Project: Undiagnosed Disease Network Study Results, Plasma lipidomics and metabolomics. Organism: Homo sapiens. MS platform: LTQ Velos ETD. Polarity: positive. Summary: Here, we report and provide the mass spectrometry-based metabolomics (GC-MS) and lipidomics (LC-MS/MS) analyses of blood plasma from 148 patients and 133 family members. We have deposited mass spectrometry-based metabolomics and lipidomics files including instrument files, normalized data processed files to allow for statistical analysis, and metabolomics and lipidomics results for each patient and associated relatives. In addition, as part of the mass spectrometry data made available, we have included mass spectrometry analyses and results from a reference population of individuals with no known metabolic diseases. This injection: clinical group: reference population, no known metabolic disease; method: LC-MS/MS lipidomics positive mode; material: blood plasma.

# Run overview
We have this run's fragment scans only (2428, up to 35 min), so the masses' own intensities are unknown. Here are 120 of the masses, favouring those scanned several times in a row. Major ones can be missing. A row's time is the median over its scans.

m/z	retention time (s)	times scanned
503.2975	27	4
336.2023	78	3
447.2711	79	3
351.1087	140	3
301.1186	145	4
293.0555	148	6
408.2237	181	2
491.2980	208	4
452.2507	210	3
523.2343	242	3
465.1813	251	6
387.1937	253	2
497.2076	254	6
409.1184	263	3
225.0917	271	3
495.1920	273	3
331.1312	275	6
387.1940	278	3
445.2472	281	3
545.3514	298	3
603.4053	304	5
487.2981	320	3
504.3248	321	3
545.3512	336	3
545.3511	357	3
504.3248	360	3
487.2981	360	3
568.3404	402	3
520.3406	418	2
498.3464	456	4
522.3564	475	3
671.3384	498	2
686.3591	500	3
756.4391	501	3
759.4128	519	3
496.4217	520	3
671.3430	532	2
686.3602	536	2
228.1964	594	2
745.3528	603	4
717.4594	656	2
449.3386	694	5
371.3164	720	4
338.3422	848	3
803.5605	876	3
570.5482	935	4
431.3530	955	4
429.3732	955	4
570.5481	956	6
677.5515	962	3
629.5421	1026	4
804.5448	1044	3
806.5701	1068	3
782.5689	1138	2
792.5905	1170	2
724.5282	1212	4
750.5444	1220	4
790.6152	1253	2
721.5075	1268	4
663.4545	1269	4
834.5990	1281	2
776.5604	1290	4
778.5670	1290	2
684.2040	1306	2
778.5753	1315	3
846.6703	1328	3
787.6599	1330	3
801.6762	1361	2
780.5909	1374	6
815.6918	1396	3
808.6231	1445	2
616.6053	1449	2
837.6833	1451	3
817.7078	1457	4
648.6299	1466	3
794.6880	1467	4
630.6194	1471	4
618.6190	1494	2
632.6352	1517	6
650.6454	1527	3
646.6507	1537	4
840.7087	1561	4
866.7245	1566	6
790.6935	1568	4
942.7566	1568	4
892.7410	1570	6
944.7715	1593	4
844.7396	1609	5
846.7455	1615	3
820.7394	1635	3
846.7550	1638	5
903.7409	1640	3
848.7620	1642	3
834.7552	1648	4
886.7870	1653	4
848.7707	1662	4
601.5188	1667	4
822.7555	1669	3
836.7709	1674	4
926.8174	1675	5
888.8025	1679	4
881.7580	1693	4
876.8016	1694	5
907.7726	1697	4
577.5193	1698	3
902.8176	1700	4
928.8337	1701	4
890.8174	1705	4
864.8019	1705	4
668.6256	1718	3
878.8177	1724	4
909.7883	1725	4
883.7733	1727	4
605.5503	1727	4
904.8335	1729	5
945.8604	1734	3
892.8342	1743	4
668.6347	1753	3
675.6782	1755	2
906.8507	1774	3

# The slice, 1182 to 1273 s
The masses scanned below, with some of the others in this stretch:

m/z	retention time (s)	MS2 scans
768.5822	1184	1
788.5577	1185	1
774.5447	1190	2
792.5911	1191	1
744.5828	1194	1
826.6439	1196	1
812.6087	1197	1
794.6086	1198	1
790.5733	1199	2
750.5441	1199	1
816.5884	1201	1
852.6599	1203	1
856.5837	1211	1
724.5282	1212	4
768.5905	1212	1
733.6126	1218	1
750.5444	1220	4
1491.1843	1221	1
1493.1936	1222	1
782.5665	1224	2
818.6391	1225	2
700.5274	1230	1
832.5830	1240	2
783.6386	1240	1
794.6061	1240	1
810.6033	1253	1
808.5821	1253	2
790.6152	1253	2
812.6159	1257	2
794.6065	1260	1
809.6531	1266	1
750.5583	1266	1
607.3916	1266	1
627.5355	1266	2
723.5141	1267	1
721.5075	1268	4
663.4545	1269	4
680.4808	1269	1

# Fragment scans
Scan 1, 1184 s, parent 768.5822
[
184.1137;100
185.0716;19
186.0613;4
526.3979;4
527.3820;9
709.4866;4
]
Tentative composition C44H81NO7P+. What was isolated is the M+2 isotope of that ion.

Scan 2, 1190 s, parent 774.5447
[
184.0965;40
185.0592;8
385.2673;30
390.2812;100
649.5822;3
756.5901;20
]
Ion formula C45H77NO7P+; adduct and structure open. Estimated probability 0.95. Likely class: Glycerophospholipids. This scan alone may not settle the call.
Peak formulas, by exact mass:
m/z 184.0965 C9H14NO3+
m/z 185.0592 C12H9O2+
m/z 390.2812 C27H36NO+

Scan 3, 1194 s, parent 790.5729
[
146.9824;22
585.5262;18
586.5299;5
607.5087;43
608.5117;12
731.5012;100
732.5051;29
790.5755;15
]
Likely formula C44H82NO7P ([M+Na]+, ion C44H82NNaO7P+). Estimated probability 0.73. Likely class: Glycerophospholipids.
Peak formulas, by exact mass:
m/z 146.9824 C2H5NaO4P+
m/z 585.5262 C39H69O3+
m/z 731.5012 C41H73NaO7P+
m/z 790.5755 C44H82NNaO7P+ (precursor)

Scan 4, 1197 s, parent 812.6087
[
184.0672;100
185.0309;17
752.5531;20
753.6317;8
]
Tentative composition C46H85NO8P+. What was isolated is the M+2 isotope of that ion.

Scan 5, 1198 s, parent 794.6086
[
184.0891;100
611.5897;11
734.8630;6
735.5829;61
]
Tentatively the lipid PC O-38:5 (C46H84NO7P, [M+H]+). This scan alone may not settle the call. Estimated probability 0.59.

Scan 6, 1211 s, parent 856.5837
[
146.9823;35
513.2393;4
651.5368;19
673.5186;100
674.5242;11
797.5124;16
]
Tentatively the lipid PC 40:6 (C48H84NO8P, [M+Na]+). Estimated probability 0.61.
Peak formulas, by exact mass:
m/z 146.9823 C2H5NaO4P+
m/z 513.2393 C27H39NaO6P+
m/z 651.5368 C43H71O4+
m/z 797.5124 C45H75NaO8P+

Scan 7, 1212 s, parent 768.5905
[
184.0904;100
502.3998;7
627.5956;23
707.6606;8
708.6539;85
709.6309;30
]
Tentative composition C44H83NO7P+. This scan alone may not settle the call.

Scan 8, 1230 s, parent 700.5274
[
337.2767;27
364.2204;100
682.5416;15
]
Tentative composition C39H75NO7P+. This scan alone may not settle the call. Estimated probability 0.81.
Peak formulas, by exact mass:
m/z 337.2767 C24H35N+•

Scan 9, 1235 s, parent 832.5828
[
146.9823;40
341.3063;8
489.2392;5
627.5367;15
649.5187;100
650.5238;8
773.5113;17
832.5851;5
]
Tentatively the lipid PC 38:4 (C46H84NO8P, [M+Na]+). Estimated probability 0.50.
Peak formulas, by exact mass:
m/z 146.9823 C2H5NaO4P+
m/z 341.3063 C21H41O3+
m/z 489.2392 C25H39NaO6P+
m/z 627.5367 C41H71O4+
m/z 773.5113 C43H75NaO8P+
m/z 832.5851 C46H84NNaO8P+ (precursor)

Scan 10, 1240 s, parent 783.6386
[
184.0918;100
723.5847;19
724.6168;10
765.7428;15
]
Ion formula C45H88N2O6P+; adduct and structure open. This scan alone may not settle the call. Some main peaks are unassigned, so the spectrum may be mixed.

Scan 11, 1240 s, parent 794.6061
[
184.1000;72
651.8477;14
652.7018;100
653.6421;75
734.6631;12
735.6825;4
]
Tentative composition C46H85NO7P+.

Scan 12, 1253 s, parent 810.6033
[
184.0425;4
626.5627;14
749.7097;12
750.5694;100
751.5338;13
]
Tentative composition C46H85NO8P+. This scan alone may not settle the call. Some main peaks are unassigned, so the spectrum may be mixed.

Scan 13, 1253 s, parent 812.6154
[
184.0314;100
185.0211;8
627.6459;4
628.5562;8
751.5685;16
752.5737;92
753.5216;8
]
Likely formula C46H86NO8P ([M+H]+, ion C46H87NO8P+). Estimated probability 0.88. Likely class: Glycerophospholipids. This scan alone may not settle the call.
Peak formulas, by exact mass:
m/z 185.0211 C4H10O6P+
m/z 627.6459 C44H83O+
m/z 751.5685 C44H80O7P+
m/z 752.5737 C44H81O7P+•

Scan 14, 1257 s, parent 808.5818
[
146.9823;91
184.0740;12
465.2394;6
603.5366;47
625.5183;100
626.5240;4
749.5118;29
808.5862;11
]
Ion formula C44H84NNaO8P+; adduct and structure open. Estimated probability 0.95. Likely class: Glycerophospholipids.
Peak formulas, by exact mass:
m/z 146.9823 C2H5NaO4P+
m/z 465.2394 C23H39NaO6P+
m/z 603.5366 C39H71O4+
m/z 749.5118 C41H75NaO8P+
m/z 808.5862 C44H84NNaO8P+ (precursor)

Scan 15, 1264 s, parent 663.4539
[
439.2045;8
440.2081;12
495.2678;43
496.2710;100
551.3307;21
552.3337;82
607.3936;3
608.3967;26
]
[M+H]+ of C42H63O4P, probably Tris(2,4-di-tert-butylphenyl)phosphate, CC(C)(C)c1ccc(OP(=O)(Oc2ccc(C(C)(C)C)cc2C(C)(C)C)Oc2ccc(C(C)(C)C)cc2C(C)(C)C)c(C(C)(C)C)c1.

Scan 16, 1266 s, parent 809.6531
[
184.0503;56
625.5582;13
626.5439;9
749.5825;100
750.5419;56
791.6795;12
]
Tentative composition C47H90N2O6P+. This scan alone may not settle the call.

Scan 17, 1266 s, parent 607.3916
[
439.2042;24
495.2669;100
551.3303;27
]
Likely formula C38H55O4P ([M+H]+, ion C38H56O4P+). Estimated probability 0.88. Likely class: Organic phosphoric acids and derivatives.
Peak formulas, by exact mass:
m/z 439.2042 C26H32O4P+
m/z 495.2669 C30H40O4P+
m/z 551.3303 C34H48O4P+
Chance of each structure for C38H55O4P [M+H]+:
CC(C)(C)c1ccc(OP(=O)(Oc2ccc(C(C)(C)C)cc2C(C)(C)C)Oc2ccc(C(C)(C)C)cc2C(C)(C)C)cc1 (in silico), p=16%
(2-tert-butylphenyl) bis(2,4-ditert-butylphenyl) phosphate, CC(C)(C)c1ccc(OP(=O)(Oc2ccccc2C(C)(C)C)Oc2ccc(C(C)(C)C)cc2C(C)(C)C)c(C(C)(C)C)c1, p=4%
none of these, p=80%

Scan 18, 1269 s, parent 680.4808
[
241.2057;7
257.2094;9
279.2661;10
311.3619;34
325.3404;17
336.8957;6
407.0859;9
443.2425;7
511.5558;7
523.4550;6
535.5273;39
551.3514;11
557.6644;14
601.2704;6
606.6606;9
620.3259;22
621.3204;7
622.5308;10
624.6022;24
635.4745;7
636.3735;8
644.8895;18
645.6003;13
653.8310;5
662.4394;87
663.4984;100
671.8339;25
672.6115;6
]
Tentative composition C42H67NO4P+. This ion alone may not settle the call.

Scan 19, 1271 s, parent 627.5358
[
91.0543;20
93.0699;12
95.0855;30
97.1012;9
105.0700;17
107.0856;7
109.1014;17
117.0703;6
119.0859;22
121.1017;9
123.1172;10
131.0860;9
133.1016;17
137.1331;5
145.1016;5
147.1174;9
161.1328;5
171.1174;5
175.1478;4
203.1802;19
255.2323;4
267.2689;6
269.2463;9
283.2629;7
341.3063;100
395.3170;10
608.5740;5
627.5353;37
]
Likely formula C41H72O5 ([M+H-H2O]+, ion C41H71O4+). Estimated probability 0.95. Likely class: Glycerolipids.
Peak formulas, by exact mass:
m/z 91.0543 C7H7+
m/z 93.0699 C7H9+
m/z 95.0855 C7H11+
m/z 97.1012 C7H13+
m/z 105.0700 C8H9+
m/z 107.0856 C8H11+
m/z 109.1014 C8H13+
m/z 117.0703 C9H9+
m/z 119.0859 C9H11+
m/z 121.1017 C9H13+
m/z 123.1172 C9H15+
m/z 131.0860 C10H11+
m/z 133.1016 C10H13+
m/z 137.1331 C10H17+
m/z 145.1016 C11H13+
m/z 147.1174 C11H15+
m/z 161.1328 C12H17+
m/z 171.1174 C13H15+
m/z 175.1478 C13H19+
m/z 203.1802 C15H23+
m/z 255.2323 C16H31O2+
m/z 267.2689 C18H35O+
m/z 283.2629 C18H35O2+
m/z 341.3063 C21H41O3+
m/z 395.3170 C24H43O4+
m/z 627.5353 C41H71O4+ (precursor)

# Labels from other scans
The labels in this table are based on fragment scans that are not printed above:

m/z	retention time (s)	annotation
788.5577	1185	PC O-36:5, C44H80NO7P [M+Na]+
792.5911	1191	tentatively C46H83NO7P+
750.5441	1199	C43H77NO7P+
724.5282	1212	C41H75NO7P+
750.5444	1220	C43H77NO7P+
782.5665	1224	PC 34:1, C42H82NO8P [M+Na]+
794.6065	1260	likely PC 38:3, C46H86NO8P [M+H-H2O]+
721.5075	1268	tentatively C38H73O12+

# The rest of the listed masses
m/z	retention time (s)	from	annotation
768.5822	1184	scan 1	perhaps an isotope peak of C44H81NO7P+
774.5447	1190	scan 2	probably C45H77NO7P+
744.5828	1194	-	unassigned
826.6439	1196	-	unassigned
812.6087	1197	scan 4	perhaps an isotope peak of C46H85NO8P+
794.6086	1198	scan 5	tentatively PC O-38:5, C46H84NO7P [M+H]+
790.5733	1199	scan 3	probably C44H82NO7P [M+Na]+
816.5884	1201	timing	probably [M+Na]+ of the molecule that gives 794.6086 (tentatively PC O-38:5)
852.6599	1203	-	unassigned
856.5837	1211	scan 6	tentatively PC 40:6, C48H84NO8P [M+Na]+
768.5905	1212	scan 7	tentatively C44H83NO7P+
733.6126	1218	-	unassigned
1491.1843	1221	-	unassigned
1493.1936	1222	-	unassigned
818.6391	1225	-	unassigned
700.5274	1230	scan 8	tentatively C39H75NO7P+
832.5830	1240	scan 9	tentatively PC 38:4, C46H84NO8P [M+Na]+
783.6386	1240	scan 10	probably C45H88N2O6P+ (the spectrum may be mixed)
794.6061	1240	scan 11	tentatively C46H85NO7P+
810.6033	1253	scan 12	tentatively C46H85NO8P+ (the spectrum may be mixed)
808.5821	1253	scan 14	C44H84NNaO8P+
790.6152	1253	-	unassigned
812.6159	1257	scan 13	probably C46H86NO8P [M+H]+
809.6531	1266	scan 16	tentatively C47H90N2O6P+
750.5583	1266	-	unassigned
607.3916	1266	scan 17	probably C38H55O4P [M+H]+
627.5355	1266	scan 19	probably C41H72O5 [M+H-H2O]+
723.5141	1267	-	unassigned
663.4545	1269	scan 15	likely Tris(2,4-di-tert-butylphenyl)phosphate, C42H63O4P [M+H]+, usually a lab contaminant
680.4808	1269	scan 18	tentatively C42H67NO4P+

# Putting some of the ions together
- At 1198 s, 2 masses probably come from one molecule, tentatively PC O-38:5 (C46H84NO7P): 794.6086 [M+H]+ and 816.5884 [M+Na]+.